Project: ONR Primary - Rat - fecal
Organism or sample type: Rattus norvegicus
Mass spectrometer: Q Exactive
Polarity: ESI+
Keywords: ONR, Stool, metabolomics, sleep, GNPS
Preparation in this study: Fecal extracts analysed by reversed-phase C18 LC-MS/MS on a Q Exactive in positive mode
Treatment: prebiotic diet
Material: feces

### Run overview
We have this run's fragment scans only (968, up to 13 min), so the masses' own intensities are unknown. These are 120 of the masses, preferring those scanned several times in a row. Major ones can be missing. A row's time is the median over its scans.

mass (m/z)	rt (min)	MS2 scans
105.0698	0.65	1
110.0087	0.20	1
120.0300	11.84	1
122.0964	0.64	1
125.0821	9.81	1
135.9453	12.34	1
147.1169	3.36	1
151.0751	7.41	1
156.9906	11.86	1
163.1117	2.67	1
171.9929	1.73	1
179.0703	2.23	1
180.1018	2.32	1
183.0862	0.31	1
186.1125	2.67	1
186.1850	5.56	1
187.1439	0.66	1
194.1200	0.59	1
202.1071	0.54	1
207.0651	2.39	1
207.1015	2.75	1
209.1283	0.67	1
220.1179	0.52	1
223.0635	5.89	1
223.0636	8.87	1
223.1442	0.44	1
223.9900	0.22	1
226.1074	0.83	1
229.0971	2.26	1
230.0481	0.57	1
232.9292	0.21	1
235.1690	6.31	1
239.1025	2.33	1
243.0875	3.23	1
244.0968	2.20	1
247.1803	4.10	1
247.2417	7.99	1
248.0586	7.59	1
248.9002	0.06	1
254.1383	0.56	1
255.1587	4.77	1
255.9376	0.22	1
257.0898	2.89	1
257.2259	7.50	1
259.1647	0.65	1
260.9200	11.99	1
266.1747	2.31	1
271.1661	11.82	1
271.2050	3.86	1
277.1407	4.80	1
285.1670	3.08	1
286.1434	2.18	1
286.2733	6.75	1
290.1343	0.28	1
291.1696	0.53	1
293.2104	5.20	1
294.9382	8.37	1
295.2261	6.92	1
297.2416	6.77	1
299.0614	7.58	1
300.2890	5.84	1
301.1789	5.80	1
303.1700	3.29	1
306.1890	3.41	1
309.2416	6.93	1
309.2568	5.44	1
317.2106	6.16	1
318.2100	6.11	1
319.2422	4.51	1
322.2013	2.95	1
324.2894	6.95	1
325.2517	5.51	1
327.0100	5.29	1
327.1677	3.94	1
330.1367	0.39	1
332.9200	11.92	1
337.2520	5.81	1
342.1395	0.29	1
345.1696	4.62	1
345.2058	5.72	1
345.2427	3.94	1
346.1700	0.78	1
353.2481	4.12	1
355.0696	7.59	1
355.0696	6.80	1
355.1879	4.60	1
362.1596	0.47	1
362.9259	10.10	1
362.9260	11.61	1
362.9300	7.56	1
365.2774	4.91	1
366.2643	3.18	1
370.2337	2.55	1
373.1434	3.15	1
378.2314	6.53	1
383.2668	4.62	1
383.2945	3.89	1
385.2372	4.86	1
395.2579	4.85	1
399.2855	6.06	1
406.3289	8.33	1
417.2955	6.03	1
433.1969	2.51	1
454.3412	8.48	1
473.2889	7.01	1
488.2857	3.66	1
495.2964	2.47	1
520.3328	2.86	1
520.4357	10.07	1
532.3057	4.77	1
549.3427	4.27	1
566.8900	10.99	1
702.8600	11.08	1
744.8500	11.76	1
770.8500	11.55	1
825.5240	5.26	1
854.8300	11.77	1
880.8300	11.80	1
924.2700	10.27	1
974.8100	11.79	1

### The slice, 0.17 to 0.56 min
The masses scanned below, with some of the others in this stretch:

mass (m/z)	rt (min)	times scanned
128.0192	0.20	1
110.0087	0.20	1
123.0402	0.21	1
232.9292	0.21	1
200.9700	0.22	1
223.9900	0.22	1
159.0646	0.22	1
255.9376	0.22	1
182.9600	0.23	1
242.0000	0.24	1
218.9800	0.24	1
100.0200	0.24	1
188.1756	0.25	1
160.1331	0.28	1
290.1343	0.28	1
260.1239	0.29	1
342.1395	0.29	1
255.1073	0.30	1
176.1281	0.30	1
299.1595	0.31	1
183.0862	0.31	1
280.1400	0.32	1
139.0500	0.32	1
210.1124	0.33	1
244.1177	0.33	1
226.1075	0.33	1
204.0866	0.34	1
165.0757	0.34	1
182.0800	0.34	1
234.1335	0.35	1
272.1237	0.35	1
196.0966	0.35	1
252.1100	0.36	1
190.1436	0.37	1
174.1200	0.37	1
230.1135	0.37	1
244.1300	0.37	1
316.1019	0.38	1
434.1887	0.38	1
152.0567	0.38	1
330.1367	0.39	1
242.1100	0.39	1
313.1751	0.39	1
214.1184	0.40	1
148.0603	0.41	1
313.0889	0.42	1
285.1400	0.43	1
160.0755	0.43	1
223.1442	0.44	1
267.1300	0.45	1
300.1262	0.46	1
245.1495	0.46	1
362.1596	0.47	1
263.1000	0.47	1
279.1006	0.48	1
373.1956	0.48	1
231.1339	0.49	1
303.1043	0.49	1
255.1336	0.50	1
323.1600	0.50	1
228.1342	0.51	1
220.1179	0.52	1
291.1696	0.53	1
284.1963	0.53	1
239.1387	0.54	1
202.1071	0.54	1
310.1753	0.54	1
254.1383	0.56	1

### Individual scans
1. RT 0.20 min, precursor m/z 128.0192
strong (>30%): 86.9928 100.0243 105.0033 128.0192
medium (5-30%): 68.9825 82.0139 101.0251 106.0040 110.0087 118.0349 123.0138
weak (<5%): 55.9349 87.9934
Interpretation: Probably not a sample metabolite as such: magnesium adduct ion, MgC3H6NO3+. Confidence 0.73.

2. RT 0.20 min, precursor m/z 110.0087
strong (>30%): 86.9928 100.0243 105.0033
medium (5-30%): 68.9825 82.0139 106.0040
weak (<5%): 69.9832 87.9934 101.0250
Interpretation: Probably not a sample metabolite as such: magnesium adduct ion, MgC3H4NO2+. Confidence 0.96.

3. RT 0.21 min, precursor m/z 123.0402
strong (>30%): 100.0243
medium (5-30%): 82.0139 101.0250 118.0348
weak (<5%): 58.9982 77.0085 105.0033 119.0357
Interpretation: Probably not a sample metabolite as such: magnesium adduct ion, MgC4H7N2O+. Confidence 0.89.

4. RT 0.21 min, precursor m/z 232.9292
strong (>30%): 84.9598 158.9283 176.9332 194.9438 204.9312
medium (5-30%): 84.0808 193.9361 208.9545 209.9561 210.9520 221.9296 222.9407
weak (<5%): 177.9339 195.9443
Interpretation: Reads as inorganic or metal-containing ion. Confidence 0.80.

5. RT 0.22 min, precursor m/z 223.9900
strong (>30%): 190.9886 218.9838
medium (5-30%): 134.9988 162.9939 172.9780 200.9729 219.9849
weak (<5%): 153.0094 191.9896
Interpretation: Reads as metal adduct ion. Confidence 0.58.

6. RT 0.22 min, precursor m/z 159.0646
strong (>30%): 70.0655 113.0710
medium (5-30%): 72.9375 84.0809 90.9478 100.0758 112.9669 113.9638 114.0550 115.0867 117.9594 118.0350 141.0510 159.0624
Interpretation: By mass alone: 114.0550 C5H8NO2+, 113.0710 C5H9N2O+.

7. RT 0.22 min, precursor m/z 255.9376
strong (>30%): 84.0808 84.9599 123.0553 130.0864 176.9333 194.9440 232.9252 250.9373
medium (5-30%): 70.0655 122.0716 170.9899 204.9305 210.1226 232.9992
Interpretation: Reads as inorganic or metal-containing ion. This scan alone may not settle the call. Confidence 0.64.

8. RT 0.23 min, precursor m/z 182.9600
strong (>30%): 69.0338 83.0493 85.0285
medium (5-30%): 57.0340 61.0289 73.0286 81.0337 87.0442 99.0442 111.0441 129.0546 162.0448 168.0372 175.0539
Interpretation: No annotation.

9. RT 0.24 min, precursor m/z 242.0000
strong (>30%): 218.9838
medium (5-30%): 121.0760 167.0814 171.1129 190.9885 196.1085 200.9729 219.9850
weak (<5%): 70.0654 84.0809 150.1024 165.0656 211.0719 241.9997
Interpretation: Reads as inorganic or metal-containing ion. Confidence 0.80.

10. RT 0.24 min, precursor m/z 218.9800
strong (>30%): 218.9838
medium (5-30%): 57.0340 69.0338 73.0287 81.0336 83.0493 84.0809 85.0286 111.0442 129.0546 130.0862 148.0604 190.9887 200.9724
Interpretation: Reads as inorganic or metal-containing ion. This scan alone may not settle the call. Confidence 0.78.

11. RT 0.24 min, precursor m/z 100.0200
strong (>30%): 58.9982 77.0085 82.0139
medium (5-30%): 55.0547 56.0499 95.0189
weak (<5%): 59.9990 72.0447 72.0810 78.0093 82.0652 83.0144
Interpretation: No confident match or formula.

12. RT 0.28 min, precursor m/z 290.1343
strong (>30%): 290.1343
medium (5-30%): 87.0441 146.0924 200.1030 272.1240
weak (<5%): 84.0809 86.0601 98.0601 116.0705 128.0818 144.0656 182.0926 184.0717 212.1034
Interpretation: Tentative composition C11H20N3O6+. Confidence 0.63.
Peak assignments:
84.0809 C5H10N+
86.0601 C4H8NO+
87.0441 C4H7O2+
98.0601 C5H8NO+
116.0705 C5H10NO2+
128.0818 C5H10N3O+
144.0656 C6H10NO3+
146.0924 C5H12N3O2+
182.0926 C8H12N3O2+
184.0717 C7H10N3O3+
200.1030 C8H14N3O3+
212.1034 C9H14N3O3+
272.1240 C11H18N3O5+
290.1343 precursor

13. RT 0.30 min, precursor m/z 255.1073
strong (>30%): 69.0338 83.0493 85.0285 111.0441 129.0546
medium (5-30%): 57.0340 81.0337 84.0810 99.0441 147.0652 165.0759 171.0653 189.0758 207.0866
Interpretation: By mass alone: 84.0810 C5H10N+, 69.0338 C4H5O+, 57.0340 C3H5O+.

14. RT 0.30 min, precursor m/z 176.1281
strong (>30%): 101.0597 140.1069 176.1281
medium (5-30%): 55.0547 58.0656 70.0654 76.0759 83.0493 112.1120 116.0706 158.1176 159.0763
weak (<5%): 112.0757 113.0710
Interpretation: [M+H]+ of C8H17NO3; best candidate, uncertain: 5-(2-hydroxypropylamino)pentanoic acid, CC(O)CNCCCCC(=O)O. Confidence 0.62.
Possible structures for C8H17NO3 [M+H]+ (probability):
62% 5-(2-hydroxypropylamino)pentanoic acid, CC(O)CNCCCCC(=O)O
9% 5-(3-hydroxypropylamino)pentanoic acid, O=C(O)CCCCNCCCO
29% none of these
Peak assignments:
55.0547 C4H7+
58.0656 C3H8N+
70.0654 C4H8N+
76.0759 C3H10NO+
83.0493 C5H7O+
101.0597 C5H9O2+
112.0757 C6H10NO+
112.1120 C7H14N+
116.0706 C5H10NO2+
140.1069 C8H14NO+
158.1176 C8H16NO2+
176.1281 precursor

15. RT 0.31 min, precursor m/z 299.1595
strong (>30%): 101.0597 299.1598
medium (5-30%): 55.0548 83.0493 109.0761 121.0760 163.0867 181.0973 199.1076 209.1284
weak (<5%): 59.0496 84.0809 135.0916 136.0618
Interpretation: Tentative composition C14H23N2O5+. This spectrum alone may not be enough to confirm it. Confidence 0.56.
Peak assignments:
55.0548 C4H7+
59.0496 C3H7O+
83.0493 C5H7O+
84.0809 C5H10N+
101.0597 C5H9O2+
109.0761 C6H9N2+
121.0760 C7H9N2+
135.0916 C8H11N2+
163.0867 C9H11N2O+
181.0973 C9H13N2O2+
199.1076 C9H15N2O3+
209.1284 C11H17N2O2+
299.1598 precursor

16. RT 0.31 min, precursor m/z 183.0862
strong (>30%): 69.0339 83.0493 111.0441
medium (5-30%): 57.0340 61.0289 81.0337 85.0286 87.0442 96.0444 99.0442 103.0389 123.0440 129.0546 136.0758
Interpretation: Formula C6H14O6, ion [M+H]+. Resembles Mannitol (OCC(O)C(O)C(O)C(O)CO) but not peak for peak; possibly an isomer.
Peak assignments:
57.0340 C3H5O+
61.0289 C2H5O2+
69.0339 C4H5O+
81.0337 C5H5O+
83.0493 C5H7O+
85.0286 C4H5O2+
87.0442 C4H7O2+
99.0442 C5H7O2+
103.0389 C4H7O3+
111.0441 C6H7O2+
129.0546 C6H9O3+

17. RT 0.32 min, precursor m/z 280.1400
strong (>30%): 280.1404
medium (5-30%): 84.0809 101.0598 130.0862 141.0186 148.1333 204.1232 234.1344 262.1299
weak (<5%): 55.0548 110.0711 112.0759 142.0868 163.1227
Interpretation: Tentative composition C11H22NO7+. Confidence 0.54.
Peak assignments:
55.0548 C4H7+
84.0809 C5H10N+
101.0598 C5H9O2+
112.0759 C6H10NO+
130.0862 C6H12NO2+
141.0186 C6H5O4+
142.0868 C7H12NO2+
148.1333 C7H18NO2+
204.1232 C9H18NO4+
234.1344 C10H20NO5+
262.1299 C11H20NO6+
280.1404 precursor

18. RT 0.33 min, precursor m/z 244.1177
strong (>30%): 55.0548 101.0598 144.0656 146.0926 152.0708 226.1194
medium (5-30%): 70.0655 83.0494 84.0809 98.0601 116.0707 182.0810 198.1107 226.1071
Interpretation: Mass differences fit H2O to 226.1071, C6H10O4 to 98.0601. By mass alone: 152.0708 C8H10NO2+, 144.0656 C6H10NO3+, 116.0707 C5H10NO2+, 101.0598 C5H9O2+, 98.0601 C5H8NO+, 84.0809 C5H10N+, 83.0494 C5H7O+, 70.0655 C4H8N+, 55.0548 C4H7+.

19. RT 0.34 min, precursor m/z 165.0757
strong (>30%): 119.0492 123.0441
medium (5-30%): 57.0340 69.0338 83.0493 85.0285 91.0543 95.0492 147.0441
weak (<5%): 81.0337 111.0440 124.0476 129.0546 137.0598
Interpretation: Appears at about the same time as scan 16, and together they fit one molecule, C6H14O6, as [M+H]+ there and [M+H-H2O]+ here. The ion is then C6H13O5+.

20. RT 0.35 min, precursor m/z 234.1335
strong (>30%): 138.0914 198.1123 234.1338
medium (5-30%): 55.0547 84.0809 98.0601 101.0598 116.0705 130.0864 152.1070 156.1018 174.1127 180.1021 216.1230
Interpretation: Ion formula C10H20NO5+; adduct and structure open. Confidence 1.00.
Peak assignments:
55.0547 C4H7+
84.0809 C5H10N+
98.0601 C5H8NO+
101.0598 C5H9O2+
116.0705 C5H10NO2+
130.0864 C6H12NO2+
138.0914 C8H12NO+
152.1070 C9H14NO+
156.1018 C8H14NO2+
174.1127 C8H16NO3+
180.1021 C10H14NO2+
198.1123 C10H16NO3+
216.1230 C10H18NO4+
234.1338 precursor

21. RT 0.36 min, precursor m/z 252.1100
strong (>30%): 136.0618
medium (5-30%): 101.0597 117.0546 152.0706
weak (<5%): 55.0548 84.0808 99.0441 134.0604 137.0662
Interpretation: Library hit: Deoxyadenosine; C10H13N5O3; [M+H]+; Nc1ncnc2c1ncn2C1CC(O)C(CO)O1. The isomer cordycepin (Nc1ncnc2c1ncn2C1OC(CO)CC1O) fits about as well. Belongs to Purine nucleosides.
Peak assignments:
99.0441 C5H7O2+
117.0546 C5H9O3+
136.0618 C5H6N5+

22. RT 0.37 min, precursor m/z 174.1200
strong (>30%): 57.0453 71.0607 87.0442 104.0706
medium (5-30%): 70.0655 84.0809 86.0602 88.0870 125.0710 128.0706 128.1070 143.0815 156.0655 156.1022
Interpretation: Unassigned.

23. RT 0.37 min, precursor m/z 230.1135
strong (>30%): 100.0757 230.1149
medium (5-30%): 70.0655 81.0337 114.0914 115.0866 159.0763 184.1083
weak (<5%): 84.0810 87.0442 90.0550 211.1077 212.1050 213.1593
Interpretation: Ion formula C9H16N3O4+; adduct and structure open. Confidence 0.92.
Peak assignments:
70.0655 C4H8N+
81.0337 C5H5O+
84.0810 C5H10N+
87.0442 C4H7O2+
90.0550 C3H8NO2+
100.0757 C5H10NO+
114.0914 C6H12NO+
115.0866 C5H11N2O+
159.0763 C6H11N2O3+
184.1083 C8H14N3O2+
230.1149 precursor

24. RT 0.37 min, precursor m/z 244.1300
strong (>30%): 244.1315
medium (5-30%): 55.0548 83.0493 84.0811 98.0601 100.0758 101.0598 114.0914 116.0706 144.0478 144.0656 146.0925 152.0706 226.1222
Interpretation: Formula candidates: C10H18N3O4+ 0.61. Top candidate: [M+H]+ of C10H17N3O4. Under C10H18N3O4+: fragment formulas: 152.0706 C8H10NO2+, 146.0925 C5H12N3O2+, 144.0656 C6H10NO3+, 116.0706 C5H10NO2+, 114.0914 C6H12NO+, 101.0598 C5H9O2+, 100.0758 C5H10NO+, 98.0601 C5H8NO+, 84.0811 C5H10N+, 83.0493 C5H7O+, 55.0548 C4H7+.

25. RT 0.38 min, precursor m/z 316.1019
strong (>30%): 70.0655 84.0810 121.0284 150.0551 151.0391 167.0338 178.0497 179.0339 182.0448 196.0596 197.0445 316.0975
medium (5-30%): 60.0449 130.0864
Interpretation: Level 3: related to the [M+H-2H2O]+ ion of N-acetylneuraminate, CC(=O)NC1C(O)CC(O)(C(=O)O)OC1C(O)C(O)CO, with +C2H2O (+42.0106 Da). 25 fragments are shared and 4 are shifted. That gives C13H18NO8+. The formula is firmer than the structure.
Peak assignments:
60.0449 C2H6NO+
121.0284 C7H5O2+
150.0551 C8H8NO2+
151.0391 C8H7O3+
167.0338 C8H7O4+
178.0497 C9H8NO3+
179.0339 C9H7O4+
182.0448 C8H8NO4+
196.0596 C9H10NO4+
197.0445 C9H9O5+

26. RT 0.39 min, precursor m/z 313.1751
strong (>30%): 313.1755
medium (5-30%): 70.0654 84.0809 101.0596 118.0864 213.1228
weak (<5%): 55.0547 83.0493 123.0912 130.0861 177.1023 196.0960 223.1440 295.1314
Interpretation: Tentative composition C15H25N2O5+. Confidence 0.50.
Peak assignments:
55.0547 C4H7+
70.0654 C4H8N+
83.0493 C5H7O+
84.0809 C5H10N+
101.0596 C5H9O2+
118.0864 C5H12NO2+
123.0912 C7H11N2+
130.0861 C6H12NO2+
177.1023 C10H13N2O+
196.0960 C10H14NO3+
213.1228 C10H17N2O3+
223.1440 C12H19N2O2+
313.1755 precursor

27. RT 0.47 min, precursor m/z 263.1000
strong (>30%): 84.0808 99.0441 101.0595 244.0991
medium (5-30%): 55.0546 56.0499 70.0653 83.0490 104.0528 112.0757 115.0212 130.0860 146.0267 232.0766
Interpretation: By mass alone: 112.0757 C6H10NO+, 99.0441 C5H7O2+, 84.0808 C5H10N+, 83.0490 C5H7O+, 70.0653 C4H8N+, 56.0499 C3H6N+, 55.0546 C4H7+.

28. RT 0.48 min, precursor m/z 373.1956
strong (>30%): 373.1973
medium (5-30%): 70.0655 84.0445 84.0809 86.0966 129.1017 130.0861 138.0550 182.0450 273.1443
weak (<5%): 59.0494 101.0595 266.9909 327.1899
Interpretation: Mass differences fit CH2O2 to 327.1899. By mass alone: 138.0550 C7H8NO2+, 130.0861 C6H12NO2+, 86.0966 C5H12N+, 84.0809 C5H10N+, 84.0445 C4H6NO+, 70.0655 C4H8N+, 59.0494 C3H7O+.

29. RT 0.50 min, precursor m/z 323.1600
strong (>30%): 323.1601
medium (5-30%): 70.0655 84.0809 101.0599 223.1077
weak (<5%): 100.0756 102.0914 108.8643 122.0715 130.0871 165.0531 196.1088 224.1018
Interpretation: Ion formula C16H23N2O5+; adduct and structure open. Confidence 0.91.
Peak assignments:
70.0655 C4H8N+
84.0809 C5H10N+
100.0756 C5H10NO+
101.0599 C5H9O2+
102.0914 C5H12NO+
130.0871 C6H12NO2+
196.1088 C11H16O3+•
223.1077 C11H15N2O3+
323.1601 precursor

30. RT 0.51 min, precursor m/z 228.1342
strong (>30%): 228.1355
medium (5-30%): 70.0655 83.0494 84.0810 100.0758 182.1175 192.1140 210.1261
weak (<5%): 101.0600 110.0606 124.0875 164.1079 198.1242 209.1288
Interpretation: Ion formula C10H18N3O3+; adduct and structure open. Another ion of the same compound would help confirm this. Confidence 0.95.
Peak assignments:
70.0655 C4H8N+
83.0494 C5H7O+
84.0810 C5H10N+
100.0758 C5H10NO+
101.0600 C5H9O2+
110.0606 C6H8NO+
124.0875 C6H10N3+
192.1140 C10H14N3O+
198.1242 C9H16N3O2+
228.1355 precursor

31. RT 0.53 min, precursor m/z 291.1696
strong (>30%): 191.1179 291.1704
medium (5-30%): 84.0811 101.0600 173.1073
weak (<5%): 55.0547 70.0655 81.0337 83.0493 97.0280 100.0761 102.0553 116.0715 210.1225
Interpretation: Tentative composition C16H23N2O3+. Another ion of the same compound would help confirm this. Confidence 0.73.
Peak assignments:
70.0655 C4H8N+
83.0493 C5H7O+
84.0811 C5H10N+
101.0600 C5H9O2+
173.1073 C11H13N2+
191.1179 C11H15N2O+
291.1704 precursor

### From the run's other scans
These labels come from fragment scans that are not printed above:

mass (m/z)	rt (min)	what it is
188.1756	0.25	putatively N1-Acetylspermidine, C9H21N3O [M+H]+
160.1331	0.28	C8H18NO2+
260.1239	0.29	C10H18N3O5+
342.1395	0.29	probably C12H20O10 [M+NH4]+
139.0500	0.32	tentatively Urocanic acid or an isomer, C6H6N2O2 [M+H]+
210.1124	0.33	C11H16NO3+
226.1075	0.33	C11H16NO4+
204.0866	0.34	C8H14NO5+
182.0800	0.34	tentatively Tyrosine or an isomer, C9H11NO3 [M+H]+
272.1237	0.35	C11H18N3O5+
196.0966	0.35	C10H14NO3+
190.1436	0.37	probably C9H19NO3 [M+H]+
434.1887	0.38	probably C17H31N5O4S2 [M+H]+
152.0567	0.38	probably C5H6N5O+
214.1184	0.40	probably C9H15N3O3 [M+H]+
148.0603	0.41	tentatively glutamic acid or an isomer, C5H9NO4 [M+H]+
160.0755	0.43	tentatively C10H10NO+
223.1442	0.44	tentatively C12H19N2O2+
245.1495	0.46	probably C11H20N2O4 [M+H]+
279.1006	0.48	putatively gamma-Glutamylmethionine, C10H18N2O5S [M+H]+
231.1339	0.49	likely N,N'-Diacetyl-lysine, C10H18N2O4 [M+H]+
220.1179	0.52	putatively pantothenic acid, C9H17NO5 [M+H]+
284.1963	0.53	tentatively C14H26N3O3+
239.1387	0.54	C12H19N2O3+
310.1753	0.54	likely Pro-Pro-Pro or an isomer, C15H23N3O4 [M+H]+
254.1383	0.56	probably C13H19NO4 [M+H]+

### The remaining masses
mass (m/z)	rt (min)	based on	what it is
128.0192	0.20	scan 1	probably a magnesium adduct ion
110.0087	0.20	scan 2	probably a magnesium adduct ion
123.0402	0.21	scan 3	probably a magnesium adduct ion
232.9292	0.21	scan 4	probably an inorganic or metal-containing ion
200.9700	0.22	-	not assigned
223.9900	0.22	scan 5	probably a metal adduct ion
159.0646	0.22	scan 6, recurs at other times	not assigned (perhaps background, or a peak's tail)
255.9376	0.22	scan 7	probably an inorganic or metal-containing ion
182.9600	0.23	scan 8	not assigned
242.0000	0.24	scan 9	probably an inorganic or metal-containing ion
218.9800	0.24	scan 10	probably an inorganic or metal-containing ion
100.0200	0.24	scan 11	not assigned
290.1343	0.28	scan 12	tentatively C11H20N3O6+
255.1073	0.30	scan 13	not assigned
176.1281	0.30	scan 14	tentatively 5-(2-hydroxypropylamino)pentanoic acid, C8H17NO3 [M+H]+
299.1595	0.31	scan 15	tentatively C14H23N2O5+
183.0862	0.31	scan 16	tentatively Mannitol or an isomer, C6H14O6 [M+H]+
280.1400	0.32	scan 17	tentatively C11H22NO7+
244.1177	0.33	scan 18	not assigned
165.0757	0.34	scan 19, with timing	probably [M+H-H2O]+ of the molecule that gives 183.0862 (tentatively Mannitol or an isomer)
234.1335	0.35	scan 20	C10H20NO5+
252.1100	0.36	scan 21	putatively Deoxyadenosine or an isomer, C10H13N5O3 [M+H]+
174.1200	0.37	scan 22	not assigned
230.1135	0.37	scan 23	C9H16N3O4+
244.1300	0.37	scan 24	not assigned
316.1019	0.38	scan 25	C13H18NO8+
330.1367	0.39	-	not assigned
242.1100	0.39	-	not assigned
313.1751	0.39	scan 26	tentatively C15H25N2O5+
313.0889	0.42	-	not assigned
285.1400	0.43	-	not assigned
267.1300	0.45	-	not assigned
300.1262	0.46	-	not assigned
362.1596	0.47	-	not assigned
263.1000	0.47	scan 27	not assigned
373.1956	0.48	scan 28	not assigned
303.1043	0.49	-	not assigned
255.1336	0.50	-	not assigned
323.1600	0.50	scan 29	C16H23N2O5+
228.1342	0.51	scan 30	probably C10H18N3O3+
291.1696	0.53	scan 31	tentatively C16H23N2O3+
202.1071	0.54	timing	probably [M+H-H2O]+ of the molecule that gives 220.1179 (putatively pantothenic acid)

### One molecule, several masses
- At 0.31 min, 2 masses probably come from one molecule, tentatively Mannitol or an isomer (C6H14O6): 183.0862 [M+H]+ and 165.0757 [M+H-H2O]+.
- At 0.52 min, 2 masses probably come from one molecule, putatively pantothenic acid (C9H17NO5): 220.1179 [M+H]+ and 202.1071 [M+H-H2O]+.